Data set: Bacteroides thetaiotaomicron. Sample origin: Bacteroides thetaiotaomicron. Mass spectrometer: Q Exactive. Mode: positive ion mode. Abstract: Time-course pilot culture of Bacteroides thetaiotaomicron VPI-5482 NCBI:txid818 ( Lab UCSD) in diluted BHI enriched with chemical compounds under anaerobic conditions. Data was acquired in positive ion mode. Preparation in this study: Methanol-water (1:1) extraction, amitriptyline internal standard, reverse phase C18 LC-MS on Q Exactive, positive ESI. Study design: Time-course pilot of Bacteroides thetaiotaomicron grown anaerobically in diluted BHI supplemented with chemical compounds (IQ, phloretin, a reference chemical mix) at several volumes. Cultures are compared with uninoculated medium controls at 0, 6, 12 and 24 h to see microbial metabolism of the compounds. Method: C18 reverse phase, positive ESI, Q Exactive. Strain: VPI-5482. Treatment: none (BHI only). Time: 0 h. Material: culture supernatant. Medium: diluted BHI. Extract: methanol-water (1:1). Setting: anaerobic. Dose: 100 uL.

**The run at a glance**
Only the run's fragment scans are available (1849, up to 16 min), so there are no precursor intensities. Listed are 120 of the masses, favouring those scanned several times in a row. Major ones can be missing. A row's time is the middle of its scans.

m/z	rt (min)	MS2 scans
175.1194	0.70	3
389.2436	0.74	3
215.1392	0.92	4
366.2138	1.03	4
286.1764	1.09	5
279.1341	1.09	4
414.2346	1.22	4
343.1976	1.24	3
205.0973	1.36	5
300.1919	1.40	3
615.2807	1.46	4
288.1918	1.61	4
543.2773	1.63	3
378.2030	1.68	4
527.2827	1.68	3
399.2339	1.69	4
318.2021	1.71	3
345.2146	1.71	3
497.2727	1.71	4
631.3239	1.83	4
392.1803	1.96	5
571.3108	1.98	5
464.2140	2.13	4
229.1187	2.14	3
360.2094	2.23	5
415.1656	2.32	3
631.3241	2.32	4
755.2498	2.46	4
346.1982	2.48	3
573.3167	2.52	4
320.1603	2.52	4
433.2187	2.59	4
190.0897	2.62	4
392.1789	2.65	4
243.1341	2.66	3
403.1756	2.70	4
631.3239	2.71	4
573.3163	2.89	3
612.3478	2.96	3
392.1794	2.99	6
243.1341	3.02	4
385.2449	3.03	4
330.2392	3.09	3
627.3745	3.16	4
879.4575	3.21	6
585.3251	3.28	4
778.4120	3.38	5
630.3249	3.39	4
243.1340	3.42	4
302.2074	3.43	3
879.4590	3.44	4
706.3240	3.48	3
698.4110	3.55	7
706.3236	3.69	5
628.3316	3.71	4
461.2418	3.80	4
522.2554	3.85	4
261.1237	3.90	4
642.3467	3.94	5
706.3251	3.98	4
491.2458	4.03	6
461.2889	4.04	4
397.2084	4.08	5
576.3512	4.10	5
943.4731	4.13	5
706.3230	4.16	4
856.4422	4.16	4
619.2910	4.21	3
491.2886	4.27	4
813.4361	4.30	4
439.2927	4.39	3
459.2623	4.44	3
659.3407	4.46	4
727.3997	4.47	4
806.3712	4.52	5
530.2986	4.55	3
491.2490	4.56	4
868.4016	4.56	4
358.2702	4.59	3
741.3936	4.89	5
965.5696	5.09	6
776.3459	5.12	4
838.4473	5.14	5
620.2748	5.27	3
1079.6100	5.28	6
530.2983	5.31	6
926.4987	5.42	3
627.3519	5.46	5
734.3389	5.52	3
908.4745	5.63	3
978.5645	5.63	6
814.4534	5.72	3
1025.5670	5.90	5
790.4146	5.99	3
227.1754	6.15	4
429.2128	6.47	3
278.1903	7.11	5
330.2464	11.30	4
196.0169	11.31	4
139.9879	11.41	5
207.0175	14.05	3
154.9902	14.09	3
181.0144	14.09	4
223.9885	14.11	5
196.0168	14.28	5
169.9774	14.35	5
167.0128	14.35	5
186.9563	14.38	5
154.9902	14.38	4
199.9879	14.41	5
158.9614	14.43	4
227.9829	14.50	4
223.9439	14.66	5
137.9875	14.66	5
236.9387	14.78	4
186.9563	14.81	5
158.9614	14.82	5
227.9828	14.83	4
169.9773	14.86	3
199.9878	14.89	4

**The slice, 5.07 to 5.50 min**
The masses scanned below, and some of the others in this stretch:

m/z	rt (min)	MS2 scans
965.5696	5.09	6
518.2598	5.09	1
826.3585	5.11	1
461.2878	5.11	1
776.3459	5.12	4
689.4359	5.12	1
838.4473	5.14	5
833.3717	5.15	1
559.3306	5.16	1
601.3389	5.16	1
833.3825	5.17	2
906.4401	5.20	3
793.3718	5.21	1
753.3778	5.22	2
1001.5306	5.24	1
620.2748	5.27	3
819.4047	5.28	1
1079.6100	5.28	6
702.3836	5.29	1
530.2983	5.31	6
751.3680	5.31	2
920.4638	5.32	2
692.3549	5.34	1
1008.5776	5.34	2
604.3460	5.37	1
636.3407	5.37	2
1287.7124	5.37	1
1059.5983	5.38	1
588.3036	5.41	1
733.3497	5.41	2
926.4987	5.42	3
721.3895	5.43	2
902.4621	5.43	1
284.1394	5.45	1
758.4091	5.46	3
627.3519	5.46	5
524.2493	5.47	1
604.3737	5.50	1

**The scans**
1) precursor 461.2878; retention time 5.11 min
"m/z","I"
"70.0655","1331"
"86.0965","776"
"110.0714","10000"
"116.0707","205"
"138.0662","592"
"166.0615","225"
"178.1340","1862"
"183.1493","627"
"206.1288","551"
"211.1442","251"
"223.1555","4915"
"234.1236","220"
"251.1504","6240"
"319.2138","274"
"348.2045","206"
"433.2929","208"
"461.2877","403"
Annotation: Candidate ion formulas, none certain: C23H37N6O4+, score 0.26. Low-mass fragments fit 138.0662 C6H8N3O+, 110.0714 C5H8N3+, 86.0965 C5H12N+, 70.0655 C4H8N+.

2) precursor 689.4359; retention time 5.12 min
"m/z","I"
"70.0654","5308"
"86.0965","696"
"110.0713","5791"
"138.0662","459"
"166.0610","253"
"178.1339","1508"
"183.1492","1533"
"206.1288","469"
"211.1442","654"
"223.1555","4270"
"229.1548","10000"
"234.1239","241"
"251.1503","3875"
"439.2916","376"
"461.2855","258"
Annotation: [M+H]+ of C34H56N8O7; a weak lead is CC(C)CC(NC(=O)C1CCCN1C(=O)C(CC(C)C)NC(=O)C1CCCN1C(=O)C(CC(C)C)NC(=O)C(N)Cc1cnc[nH]1)C(=O)O or something close to it.
Peaks:
  251.1503: C12H19N4O2+
  229.1548: C11H21N2O3+
  223.1555: C11H19N4O+
  211.1442: C11H19N2O2+
  206.1288: C11H16N3O+
  183.1492: C10H19N2O+
  178.1339: C10H16N3+
  138.0662: C6H8N3O+
  110.0713: C5H8N3+
  86.0965: C5H12N+
  70.0654: C4H8N+
Chance of each structure for C34H56N8O7 [M+H]+:
  CC(C)CC(NC(=O)C1CCCN1C(=O)C(CC(C)C)NC(=O)C1CCCN1C(=O)C(CC(C)C)NC(=O)C(N)Cc1cnc[nH]1)C(=O)O: 31%
  CC(C)CC(N)C(=O)NC(Cc1cnc[nH]1)C(=O)NC(CC(C)C)C(=O)N1CCCC1C(=O)NC(CC(C)C)C(=O)N1CCCC1C(=O)O: 4%
  something else: 65%

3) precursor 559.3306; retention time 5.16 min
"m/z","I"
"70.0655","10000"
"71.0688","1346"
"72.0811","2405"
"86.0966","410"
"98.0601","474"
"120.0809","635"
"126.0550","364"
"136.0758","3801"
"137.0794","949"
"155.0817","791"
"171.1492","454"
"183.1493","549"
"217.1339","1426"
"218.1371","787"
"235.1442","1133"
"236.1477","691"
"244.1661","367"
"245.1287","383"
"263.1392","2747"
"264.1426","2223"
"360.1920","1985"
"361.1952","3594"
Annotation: Tentative composition C29H44N5O6+. What was isolated is the M+1 isotope of that ion.

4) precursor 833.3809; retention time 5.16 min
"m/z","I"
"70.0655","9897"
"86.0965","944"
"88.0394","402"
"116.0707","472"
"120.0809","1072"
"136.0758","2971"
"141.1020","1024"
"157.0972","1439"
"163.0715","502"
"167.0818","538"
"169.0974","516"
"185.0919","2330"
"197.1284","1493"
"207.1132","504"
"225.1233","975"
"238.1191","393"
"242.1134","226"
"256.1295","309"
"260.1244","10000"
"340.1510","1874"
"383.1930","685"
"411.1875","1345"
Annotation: Low-mass fragments fit 169.0974 C8H13N2O2+, 167.0818 C8H11N2O2+, 157.0972 C7H13N2O2+, 141.1020 C7H13N2O+, 136.0758 C8H10NO+, 120.0809 C8H10N+, 86.0965 C5H12N+, 70.0655 C4H8N+.

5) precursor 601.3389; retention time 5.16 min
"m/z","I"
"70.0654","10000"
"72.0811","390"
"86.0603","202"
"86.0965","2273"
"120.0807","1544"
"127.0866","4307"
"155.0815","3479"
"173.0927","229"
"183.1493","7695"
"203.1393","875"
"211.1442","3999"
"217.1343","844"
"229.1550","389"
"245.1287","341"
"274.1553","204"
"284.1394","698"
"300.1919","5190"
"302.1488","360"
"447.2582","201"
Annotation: Candidate ion formulas, none certain: C35H45N4O5+, score 0.15. Low-mass fragments fit 155.0815 C7H11N2O2+, 127.0866 C6H11N2O+, 120.0807 C8H10N+, 86.0965 C5H12N+, 70.0654 C4H8N+.

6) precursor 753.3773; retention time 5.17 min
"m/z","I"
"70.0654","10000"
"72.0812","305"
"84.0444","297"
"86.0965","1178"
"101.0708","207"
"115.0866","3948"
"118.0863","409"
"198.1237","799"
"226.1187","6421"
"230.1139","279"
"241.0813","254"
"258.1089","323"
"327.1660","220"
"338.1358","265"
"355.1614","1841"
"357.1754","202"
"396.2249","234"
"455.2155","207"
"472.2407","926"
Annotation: Likely formula C33H52N8O12 ([M+H]+, ion C33H53N8O12+).
Peaks:
  226.1187: C10H16N3O3+
  198.1237: C9H16N3O2+
  118.0863: C5H12NO2+
  115.0866: C5H11N2O+
  86.0965: C5H12N+
  70.0654: C4H8N+
Chance of each structure for C33H52N8O12 [M+H]+:
  CC(C)CC(NC(=O)CNC(=O)C1CCC(=O)N1)C(=O)N1CCCC1C(=O)NC(CCC(N)=O)C(=O)NC(CCC(=O)O)C(=O)NC(C(=O)O)C(C)C (in silico): 6%
  CCC(C)C(NC(=O)CNC(=O)C1CCC(=O)N1)C(=O)N1CCCC1C(=O)NC(CCC(N)=O)C(=O)NC(CCC(=O)O)C(=O)NC(C(=O)O)C(C)C (in silico): 4%
  something else: 90%

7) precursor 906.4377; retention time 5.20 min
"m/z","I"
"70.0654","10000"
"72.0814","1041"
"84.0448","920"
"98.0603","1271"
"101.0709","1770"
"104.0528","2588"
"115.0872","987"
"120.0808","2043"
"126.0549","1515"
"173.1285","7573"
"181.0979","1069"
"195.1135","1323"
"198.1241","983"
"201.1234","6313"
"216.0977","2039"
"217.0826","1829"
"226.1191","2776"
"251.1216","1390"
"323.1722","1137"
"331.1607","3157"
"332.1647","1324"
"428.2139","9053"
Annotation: Likely formula C41H63N9O12S ([M+H]+, ion C41H64N9O12S+).
Peaks:
  201.1234: C9H17N2O3+
  173.1285: C8H17N2O2+
  126.0549: C6H8NO2+
  120.0808: C8H10N+
  115.0872: C5H11N2O+
  104.0528: C4H10NS+
  101.0709: C4H9N2O+
  98.0603: C5H8NO+
  84.0448: C4H6NO+
  72.0814: C4H10N+
  70.0654: C4H8N+
Chance of each structure for C41H63N9O12S [M+H]+:
  CSCCC(NC(=O)C(NC(=O)C(N)C(C)O)C(C)C)C(=O)NC(Cc1ccccc1)C(=O)N1CCCC1C(=O)N1CCCC1C(=O)NC(CCC(N)=O)C(=O)NC(CO)C(=O)O (in silico): 17%
  something else: 83%

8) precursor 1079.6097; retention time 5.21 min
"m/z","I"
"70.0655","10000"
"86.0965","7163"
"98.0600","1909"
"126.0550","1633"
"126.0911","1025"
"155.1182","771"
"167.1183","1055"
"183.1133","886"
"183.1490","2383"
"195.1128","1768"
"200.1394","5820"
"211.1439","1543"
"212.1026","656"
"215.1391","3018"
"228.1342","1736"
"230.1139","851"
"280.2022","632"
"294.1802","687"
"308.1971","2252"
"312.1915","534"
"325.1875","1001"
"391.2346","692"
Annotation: [M+H]+ of C49H82N12O15; a weak lead is CCC(C)C(NC(=O)C(N)CC(N)=O)C(=O)N1CCCC1C(=O)N1CCCC1C(=O)NC(CC(C)C)C(=O)NC(C(=O)NC(CCC(N)=O)C(=O)NC(C(=O)N1CCCC1C(=O)NC(C(=O)O)C(C)C)C(C)O)C(C)O or something close to it.
Peaks:
  312.1915: C15H26N3O4+
  308.1971: C16H26N3O3+
  280.2022: C15H26N3O2+
  230.1139: C9H16N3O4+
  228.1342: C10H18N3O3+
  215.1391: C10H19N2O3+
  212.1026: C9H14N3O3+
  211.1439: C11H19N2O2+
  200.1394: C9H18N3O2+
  195.1128: C10H15N2O2+
  183.1490: C10H19N2O+
  183.1133: C9H15N2O2+
  167.1183: C9H15N2O+
  155.1182: C8H15N2O+
  126.0911: C7H12NO+
  126.0550: C6H8NO2+
  98.0600: C5H8NO+
  86.0965: C5H12N+
  70.0655: C4H8N+
Chance of each structure for C49H82N12O15 [M+H]+:
  CCC(C)C(NC(=O)C(N)CC(N)=O)C(=O)N1CCCC1C(=O)N1CCCC1C(=O)NC(CC(C)C)C(=O)NC(C(=O)NC(CCC(N)=O)C(=O)NC(C(=O)N1CCCC1C(=O)NC(C(=O)O)C(C)C)C(C)O)C(C)O: 25%
  something else: 75%

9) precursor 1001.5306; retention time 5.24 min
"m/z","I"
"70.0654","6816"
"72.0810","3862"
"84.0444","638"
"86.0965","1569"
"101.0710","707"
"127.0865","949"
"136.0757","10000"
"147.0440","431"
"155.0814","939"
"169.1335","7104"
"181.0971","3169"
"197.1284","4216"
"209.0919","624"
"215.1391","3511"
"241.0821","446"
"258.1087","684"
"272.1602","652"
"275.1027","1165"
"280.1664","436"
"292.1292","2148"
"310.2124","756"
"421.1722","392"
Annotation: Likely CC(C)CC(NC(=O)C(NC(=O)C1CCCN1C(=O)C(CCC(=O)O)NC(=O)C(CCC(N)=O)NC(=O)C(N)Cc1ccc(O)cc1)C(C)C)C(=O)NCC(=O)N1CCCC1C(=O)NC(C(=O)O)C(C)C or a close isomer (C47H72N10O14, [M+H]+).
Peaks:
  310.2124: C16H28N3O3+
  292.1292: C14H18N3O4+
  280.1664: C14H22N3O3+
  275.1027: C14H15N2O4+
  272.1602: C12H22N3O4+
  258.1087: C10H16N3O5+
  241.0821: C10H13N2O5+
  215.1391: C10H19N2O3+
  209.0919: C10H13N2O3+
  197.1284: C10H17N2O2+
  181.0971: C9H13N2O2+
  169.1335: C9H17N2O+
  155.0814: C7H11N2O2+
  147.0440: C9H7O2+
  136.0757: C8H10NO+
  127.0865: C6H11N2O+
  101.0710: C4H9N2O+
  86.0965: C5H12N+
  84.0444: C4H6NO+
  72.0810: C4H10N+
  70.0654: C4H8N+

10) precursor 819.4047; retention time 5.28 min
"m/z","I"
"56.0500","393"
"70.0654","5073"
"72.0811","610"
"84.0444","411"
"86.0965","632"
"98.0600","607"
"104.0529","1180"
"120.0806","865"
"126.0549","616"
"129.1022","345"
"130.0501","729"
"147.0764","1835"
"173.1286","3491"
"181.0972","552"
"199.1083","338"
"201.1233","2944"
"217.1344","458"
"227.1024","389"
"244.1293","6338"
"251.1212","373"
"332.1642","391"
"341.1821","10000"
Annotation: Tentative composition C38H59N8O10S+.
Peaks:
  244.1293: C10H18N3O4+
  217.1344: C13H17N2O+
  201.1233: C9H17N2O3+
  173.1286: C8H17N2O2+
  147.0764: C5H11N2O3+
  130.0501: C5H8NO3+
  126.0549: C6H8NO2+
  120.0806: C8H10N+
  104.0529: C4H10NS+
  98.0600: C5H8NO+
  86.0965: C5H12N+
  84.0444: C4H6NO+
  72.0811: C4H10N+
  70.0654: C4H8N+

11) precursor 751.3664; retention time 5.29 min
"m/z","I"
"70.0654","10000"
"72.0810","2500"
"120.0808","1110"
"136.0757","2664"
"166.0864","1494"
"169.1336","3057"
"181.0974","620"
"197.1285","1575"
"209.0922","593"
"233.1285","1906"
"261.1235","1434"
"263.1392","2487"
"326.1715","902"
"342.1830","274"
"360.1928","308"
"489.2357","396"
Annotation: [M+H]+ of C38H50N6O10; a weak lead is CC(C)C(NC(=O)C1CCCN1C(=O)C(N)Cc1ccc(O)cc1)C(=O)NC(CCC(=O)O)C(=O)N1CCCC1C(=O)NC(Cc1ccccc1)C(=O)O or something close to it.
Peaks:
  326.1715: C15H24N3O5+
  263.1392: C14H19N2O3+
  261.1235: C14H17N2O3+
  233.1285: C13H17N2O2+
  209.0922: C10H13N2O3+
  197.1285: C10H17N2O2+
  181.0974: C9H13N2O2+
  169.1336: C9H17N2O+
  166.0864: C9H12NO2+
  136.0757: C8H10NO+
  120.0808: C8H10N+
  72.0810: C4H10N+
  70.0654: C4H8N+

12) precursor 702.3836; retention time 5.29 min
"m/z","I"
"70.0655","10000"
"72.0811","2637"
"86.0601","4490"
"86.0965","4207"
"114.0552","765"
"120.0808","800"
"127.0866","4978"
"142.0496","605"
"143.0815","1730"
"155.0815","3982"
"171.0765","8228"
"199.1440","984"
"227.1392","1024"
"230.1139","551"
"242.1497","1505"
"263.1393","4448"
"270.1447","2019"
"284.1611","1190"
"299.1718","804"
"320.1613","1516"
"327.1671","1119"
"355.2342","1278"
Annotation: Tentative composition C34H52N7O9+.
Peaks:
  355.2342: C17H31N4O4+
  327.1671: C14H23N4O5+
  299.1718: C13H23N4O4+
  270.1447: C12H20N3O4+
  263.1393: C14H19N2O3+
  242.1497: C11H20N3O3+
  230.1139: C9H16N3O4+
  227.1392: C11H19N2O3+
  199.1440: C10H19N2O2+
  171.0765: C7H11N2O3+
  155.0815: C7H11N2O2+
  143.0815: C6H11N2O2+
  142.0496: C6H8NO3+
  127.0866: C6H11N2O+
  120.0808: C8H10N+
  114.0552: C5H8NO2+
  86.0965: C5H12N+
  86.0601: C4H8NO+
  72.0811: C4H10N+
  70.0655: C4H8N+

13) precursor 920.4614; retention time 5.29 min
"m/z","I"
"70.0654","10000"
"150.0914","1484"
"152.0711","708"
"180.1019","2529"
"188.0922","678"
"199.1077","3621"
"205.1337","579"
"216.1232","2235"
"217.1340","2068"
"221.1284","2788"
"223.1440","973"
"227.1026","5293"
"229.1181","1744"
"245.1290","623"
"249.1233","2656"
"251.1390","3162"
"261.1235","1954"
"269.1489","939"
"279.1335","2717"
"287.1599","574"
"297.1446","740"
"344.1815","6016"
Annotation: Low-mass fragments fit 152.0711 C8H10NO2+, 150.0914 C9H12NO+, 70.0654 C4H8N+.

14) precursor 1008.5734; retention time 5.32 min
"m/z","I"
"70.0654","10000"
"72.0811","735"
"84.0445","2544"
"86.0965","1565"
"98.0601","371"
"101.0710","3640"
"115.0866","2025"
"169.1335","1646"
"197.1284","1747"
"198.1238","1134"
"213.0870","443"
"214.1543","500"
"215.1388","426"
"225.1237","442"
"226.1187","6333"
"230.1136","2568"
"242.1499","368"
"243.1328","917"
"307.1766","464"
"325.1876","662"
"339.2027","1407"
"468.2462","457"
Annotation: Tentative composition C46H78N11O14+.
Peaks:
  307.1766: C15H23N4O3+
  230.1136: C9H16N3O4+
  226.1187: C10H16N3O3+
  225.1237: C11H17N2O3+
  215.1388: C10H19N2O3+
  214.1543: C10H20N3O2+
  213.0870: C9H13N2O4+
  198.1238: C9H16N3O2+
  197.1284: C10H17N2O2+
  169.1335: C9H17N2O+
  115.0866: C5H11N2O+
  101.0710: C4H9N2O+
  86.0965: C5H12N+
  84.0445: C4H6NO+
  72.0811: C4H10N+
  70.0654: C4H8N+

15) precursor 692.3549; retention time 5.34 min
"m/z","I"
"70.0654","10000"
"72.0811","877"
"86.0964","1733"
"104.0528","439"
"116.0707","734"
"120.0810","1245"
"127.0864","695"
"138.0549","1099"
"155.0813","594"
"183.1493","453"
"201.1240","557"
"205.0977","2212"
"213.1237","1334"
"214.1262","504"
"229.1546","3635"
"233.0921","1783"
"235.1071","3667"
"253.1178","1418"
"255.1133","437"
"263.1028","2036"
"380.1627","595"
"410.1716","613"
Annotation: Candidate ion formulas, none certain: C38H50N3O9+, score 0.12. Low-mass fragments fit 155.0813 C7H11N2O2+, 138.0549 C7H8NO2+, 127.0864 C6H11N2O+, 120.0810 C8H10N+, 116.0707 C5H10NO2+, 86.0964 C5H12N+, 72.0811 C4H10N+, 70.0654 C4H8N+.

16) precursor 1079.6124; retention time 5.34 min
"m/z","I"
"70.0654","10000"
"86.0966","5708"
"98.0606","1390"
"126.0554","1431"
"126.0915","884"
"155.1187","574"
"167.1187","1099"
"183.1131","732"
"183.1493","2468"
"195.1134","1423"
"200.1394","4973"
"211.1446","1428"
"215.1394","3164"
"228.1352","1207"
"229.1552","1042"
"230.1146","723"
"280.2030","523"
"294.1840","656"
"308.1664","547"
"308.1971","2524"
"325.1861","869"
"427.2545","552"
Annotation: [M+H]+ of C49H82N12O15; a weak lead is CCC(C)C(NC(=O)C(N)CC(N)=O)C(=O)N1CCCC1C(=O)N1CCCC1C(=O)NC(CC(C)C)C(=O)NC(C(=O)NC(CCC(N)=O)C(=O)NC(C(=O)N1CCCC1C(=O)NC(C(=O)O)C(C)C)C(C)O)C(C)O or something close to it.
Peaks:
  308.1971: C16H26N3O3+
  280.2030: C15H26N3O2+
  230.1146: C10H12N7+
  229.1552: C11H21N2O3+
  228.1352: C10H18N3O3+
  215.1394: C10H19N2O3+
  211.1446: C11H19N2O2+
  200.1394: C9H18N3O2+
  195.1134: C10H15N2O2+
  183.1493: C10H19N2O+
  183.1131: C9H15N2O2+
  167.1187: C9H15N2O+
  155.1187: C8H15N2O+
  126.0915: C7H12NO+
  126.0554: C6H8NO2+
  98.0606: C5H8NO+
  86.0966: C5H12N+
  70.0654: C4H8N+
Chance of each structure for C49H82N12O15 [M+H]+:
  CCC(C)C(NC(=O)C(N)CC(N)=O)C(=O)N1CCCC1C(=O)N1CCCC1C(=O)NC(CC(C)C)C(=O)NC(C(=O)NC(CCC(N)=O)C(=O)NC(C(=O)N1CCCC1C(=O)NC(C(=O)O)C(C)C)C(C)O)C(C)O: 25%
  something else: 75%

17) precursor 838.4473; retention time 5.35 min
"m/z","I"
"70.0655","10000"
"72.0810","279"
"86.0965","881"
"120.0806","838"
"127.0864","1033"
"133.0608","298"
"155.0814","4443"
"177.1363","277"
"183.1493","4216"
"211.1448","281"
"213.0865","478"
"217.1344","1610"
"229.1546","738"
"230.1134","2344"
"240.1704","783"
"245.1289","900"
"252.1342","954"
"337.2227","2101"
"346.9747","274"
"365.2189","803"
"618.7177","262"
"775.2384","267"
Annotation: [M+H]+ of C41H59N9O10; a weak lead is CCC(C)C(NC(=O)C1CCCN1C(=O)CNC(=O)C1CCCN1C(=O)C(Cc1ccccc1)NC(=O)C1CCCN1)C(=O)N1CCCC1C(=O)NC(CC(N)=O)C(=O)O or something close to it.
Peaks:
  252.1342: C12H18N3O3+
  245.1289: C14H17N2O2+
  240.1704: C12H22N3O2+
  230.1134: C9H16N3O4+
  229.1546: C11H21N2O3+
  217.1344: C13H17N2O+
  213.0865: C9H13N2O4+
  183.1493: C10H19N2O+
  155.0814: C7H11N2O2+
  127.0864: C6H11N2O+
  120.0806: C8H10N+
  86.0965: C5H12N+
  70.0655: C4H8N+
Chance of each structure for C41H59N9O10 [M+H]+:
  CCC(C)C(NC(=O)C1CCCN1C(=O)CNC(=O)C1CCCN1C(=O)C(Cc1ccccc1)NC(=O)C1CCCN1)C(=O)N1CCCC1C(=O)NC(CC(N)=O)C(=O)O: 42%
  CC(C)CC(NC(=O)C1CCCN1C(=O)CNC(=O)C1CCCN1C(=O)C(Cc1ccccc1)NC(=O)C1CCCN1)C(=O)N1CCCC1C(=O)NC(CC(N)=O)C(=O)O (in silico): 3%
  something else: 55%

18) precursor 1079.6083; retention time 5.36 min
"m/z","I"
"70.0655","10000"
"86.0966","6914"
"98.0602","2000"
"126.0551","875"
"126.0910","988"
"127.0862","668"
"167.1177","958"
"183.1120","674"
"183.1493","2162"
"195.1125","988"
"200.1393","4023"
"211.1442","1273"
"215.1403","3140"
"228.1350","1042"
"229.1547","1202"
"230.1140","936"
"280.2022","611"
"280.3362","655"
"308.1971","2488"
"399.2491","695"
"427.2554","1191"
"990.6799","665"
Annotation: [M+H]+ of C49H82N12O15; a weak lead is CCC(C)C(NC(=O)C(N)CC(N)=O)C(=O)N1CCCC1C(=O)N1CCCC1C(=O)NC(CC(C)C)C(=O)NC(C(=O)NC(CCC(N)=O)C(=O)NC(C(=O)N1CCCC1C(=O)NC(C(=O)O)C(C)C)C(C)O)C(C)O or something close to it.
Peaks:
  308.1971: C16H26N3O3+
  280.2022: C15H26N3O2+
  229.1547: C11H21N2O3+
  228.1350: C10H18N3O3+
  211.1442: C11H19N2O2+
  200.1393: C9H18N3O2+
  195.1125: C10H15N2O2+
  183.1493: C10H19N2O+
  183.1120: C9H15N2O2+
  167.1177: C9H15N2O+
  127.0862: C6H11N2O+
  126.0910: C7H12NO+
  126.0551: C6H8NO2+
  98.0602: C5H8NO+
  86.0966: C5H12N+
  70.0655: C4H8N+
Chance of each structure for C49H82N12O15 [M+H]+:
  CCC(C)C(NC(=O)C(N)CC(N)=O)C(=O)N1CCCC1C(=O)N1CCCC1C(=O)NC(CC(C)C)C(=O)NC(C(=O)NC(CCC(N)=O)C(=O)NC(C(=O)N1CCCC1C(=O)NC(C(=O)O)C(C)C)C(C)O)C(C)O: 25%
  something else: 75%

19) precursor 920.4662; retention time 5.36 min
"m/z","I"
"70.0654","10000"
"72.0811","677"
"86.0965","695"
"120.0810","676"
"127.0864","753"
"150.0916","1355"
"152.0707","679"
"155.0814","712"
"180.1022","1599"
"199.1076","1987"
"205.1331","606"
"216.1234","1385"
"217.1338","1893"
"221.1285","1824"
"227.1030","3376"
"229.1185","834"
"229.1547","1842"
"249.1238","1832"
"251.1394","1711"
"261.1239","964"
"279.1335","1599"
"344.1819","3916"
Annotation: Low-mass fragments fit 155.0814 C7H11N2O2+, 152.0707 C8H10NO2+, 150.0916 C9H12NO+, 127.0864 C6H11N2O+, 120.0810 C8H10N+, 86.0965 C5H12N+, 72.0811 C4H10N+, 70.0654 C4H8N+.

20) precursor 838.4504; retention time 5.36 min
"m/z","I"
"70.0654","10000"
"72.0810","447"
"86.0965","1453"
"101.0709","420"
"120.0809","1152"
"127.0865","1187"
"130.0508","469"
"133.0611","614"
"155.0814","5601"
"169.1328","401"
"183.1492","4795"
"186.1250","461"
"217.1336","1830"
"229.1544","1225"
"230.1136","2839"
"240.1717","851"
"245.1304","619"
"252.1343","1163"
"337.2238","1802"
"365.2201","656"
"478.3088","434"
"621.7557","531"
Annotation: [M+H]+ of C41H59N9O10; a weak lead is CCC(C)C(NC(=O)C1CCCN1C(=O)CNC(=O)C1CCCN1C(=O)C(Cc1ccccc1)NC(=O)C1CCCN1)C(=O)N1CCCC1C(=O)NC(CC(N)=O)C(=O)O or something close to it.
Peaks:
  365.2201: C19H25N8+
  337.2238: C17H29N4O3+
  252.1343: C12H18N3O3+
  230.1136: C9H16N3O4+
  229.1544: C11H21N2O3+
  217.1336: C13H17N2O+
  183.1492: C10H19N2O+
  169.1328: C9H17N2O+
  155.0814: C7H11N2O2+
  133.0611: C4H9N2O3+
  130.0508: C5H8NO3+
  127.0865: C6H11N2O+
  120.0809: C8H10N+
  101.0709: C4H9N2O+
  86.0965: C5H12N+
  72.0810: C4H10N+
  70.0654: C4H8N+
Chance of each structure for C41H59N9O10 [M+H]+:
  CCC(C)C(NC(=O)C1CCCN1C(=O)CNC(=O)C1CCCN1C(=O)C(Cc1ccccc1)NC(=O)C1CCCN1)C(=O)N1CCCC1C(=O)NC(CC(N)=O)C(=O)O: 42%
  CC(C)CC(NC(=O)C1CCCN1C(=O)CNC(=O)C1CCCN1C(=O)C(Cc1ccccc1)NC(=O)C1CCCN1)C(=O)N1CCCC1C(=O)NC(CC(N)=O)C(=O)O (in silico): 3%
  something else: 55%

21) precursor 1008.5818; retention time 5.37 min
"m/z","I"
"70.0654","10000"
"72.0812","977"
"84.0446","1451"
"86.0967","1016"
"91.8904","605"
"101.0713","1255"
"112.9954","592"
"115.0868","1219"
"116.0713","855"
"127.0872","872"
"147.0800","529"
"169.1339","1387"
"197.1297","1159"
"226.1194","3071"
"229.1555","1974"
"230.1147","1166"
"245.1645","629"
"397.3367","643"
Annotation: Low-mass fragments fit 169.1339 C9H17N2O+, 127.0872 C6H11N2O+, 115.0868 C5H11N2O+, 101.0713 C4H9N2O+, 86.0967 C5H12N+, 84.0446 C4H6NO+, 72.0812 C4H10N+, 70.0654 C4H8N+.

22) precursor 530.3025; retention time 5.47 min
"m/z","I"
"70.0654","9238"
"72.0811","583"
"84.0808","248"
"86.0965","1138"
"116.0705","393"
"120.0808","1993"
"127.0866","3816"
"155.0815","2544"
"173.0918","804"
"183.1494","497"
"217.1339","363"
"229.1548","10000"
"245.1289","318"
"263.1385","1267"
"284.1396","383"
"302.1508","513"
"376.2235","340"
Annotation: Candidate ion formulas, none certain: C32H40N3O4+, score 0.09. Low-mass fragments fit 173.0918 C7H13N2O3+, 155.0815 C7H11N2O2+, 127.0866 C6H11N2O+, 120.0808 C8H10N+, 86.0965 C5H12N+, 72.0811 C4H10N+, 70.0654 C4H8N+.

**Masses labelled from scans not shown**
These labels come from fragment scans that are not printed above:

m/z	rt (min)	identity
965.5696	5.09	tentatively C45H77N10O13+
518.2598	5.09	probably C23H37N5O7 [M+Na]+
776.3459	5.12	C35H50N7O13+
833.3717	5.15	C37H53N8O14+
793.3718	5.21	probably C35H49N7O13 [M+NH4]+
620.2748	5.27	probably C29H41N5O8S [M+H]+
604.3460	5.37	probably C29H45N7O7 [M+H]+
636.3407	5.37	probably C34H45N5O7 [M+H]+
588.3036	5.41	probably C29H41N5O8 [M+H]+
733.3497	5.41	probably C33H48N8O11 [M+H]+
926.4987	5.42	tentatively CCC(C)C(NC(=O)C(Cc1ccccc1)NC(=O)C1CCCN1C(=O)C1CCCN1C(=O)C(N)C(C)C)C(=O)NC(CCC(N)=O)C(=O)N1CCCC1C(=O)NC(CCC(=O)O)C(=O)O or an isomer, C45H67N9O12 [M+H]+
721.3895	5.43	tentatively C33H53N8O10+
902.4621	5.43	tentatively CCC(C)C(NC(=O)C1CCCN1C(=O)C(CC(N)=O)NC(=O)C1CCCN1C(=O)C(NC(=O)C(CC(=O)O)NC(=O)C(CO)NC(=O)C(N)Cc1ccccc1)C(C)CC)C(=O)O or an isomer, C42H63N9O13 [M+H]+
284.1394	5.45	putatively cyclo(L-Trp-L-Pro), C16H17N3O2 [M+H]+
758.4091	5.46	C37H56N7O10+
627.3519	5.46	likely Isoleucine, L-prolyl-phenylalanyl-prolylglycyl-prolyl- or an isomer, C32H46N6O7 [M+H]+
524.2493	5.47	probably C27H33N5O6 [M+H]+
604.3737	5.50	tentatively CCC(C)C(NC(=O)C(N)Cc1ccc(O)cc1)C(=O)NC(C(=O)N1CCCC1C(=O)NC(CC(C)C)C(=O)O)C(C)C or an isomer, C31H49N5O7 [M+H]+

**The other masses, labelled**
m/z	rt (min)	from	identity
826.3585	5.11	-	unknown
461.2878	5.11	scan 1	unknown
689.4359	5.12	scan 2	tentatively CC(C)CC(NC(=O)C1CCCN1C(=O)C(CC(C)C)NC(=O)C1CCCN1C(=O)C(CC(C)C)NC(=O)C(N)Cc1cnc[nH]1)C(=O)O or an isomer, C34H56N8O7 [M+H]+
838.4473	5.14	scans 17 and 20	tentatively CCC(C)C(NC(=O)C1CCCN1C(=O)CNC(=O)C1CCCN1C(=O)C(Cc1ccccc1)NC(=O)C1CCCN1)C(=O)N1CCCC1C(=O)NC(CC(N)=O)C(=O)O or an isomer, C41H59N9O10 [M+H]+
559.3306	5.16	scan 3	perhaps an isotope peak of C29H44N5O6+
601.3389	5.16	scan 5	unknown
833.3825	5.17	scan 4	unknown
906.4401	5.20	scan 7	probably C41H63N9O12S [M+H]+
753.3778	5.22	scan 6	probably C33H52N8O12 [M+H]+
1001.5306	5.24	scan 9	likely CC(C)CC(NC(=O)C(NC(=O)C1CCCN1C(=O)C(CCC(=O)O)NC(=O)C(CCC(N)=O)NC(=O)C(N)Cc1ccc(O)cc1)C(C)C)C(=O)NCC(=O)N1CCCC1C(=O)NC(C(=O)O)C(C)C or an isomer, C47H72N10O14 [M+H]+
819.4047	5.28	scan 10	tentatively C38H59N8O10S+
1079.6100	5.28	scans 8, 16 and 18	tentatively CCC(C)C(NC(=O)C(N)CC(N)=O)C(=O)N1CCCC1C(=O)N1CCCC1C(=O)NC(CC(C)C)C(=O)NC(C(=O)NC(CCC(N)=O)C(=O)NC(C(=O)N1CCCC1C(=O)NC(C(=O)O)C(C)C)C(C)O)C(C)O or an isomer, C49H82N12O15 [M+H]+
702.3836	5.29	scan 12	tentatively C34H52N7O9+
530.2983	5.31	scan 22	unknown
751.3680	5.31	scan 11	tentatively CC(C)C(NC(=O)C1CCCN1C(=O)C(N)Cc1ccc(O)cc1)C(=O)NC(CCC(=O)O)C(=O)N1CCCC1C(=O)NC(Cc1ccccc1)C(=O)O or an isomer, C38H50N6O10 [M+H]+
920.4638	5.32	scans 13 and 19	unknown
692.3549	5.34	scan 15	unknown
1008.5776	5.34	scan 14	tentatively C46H78N11O14+
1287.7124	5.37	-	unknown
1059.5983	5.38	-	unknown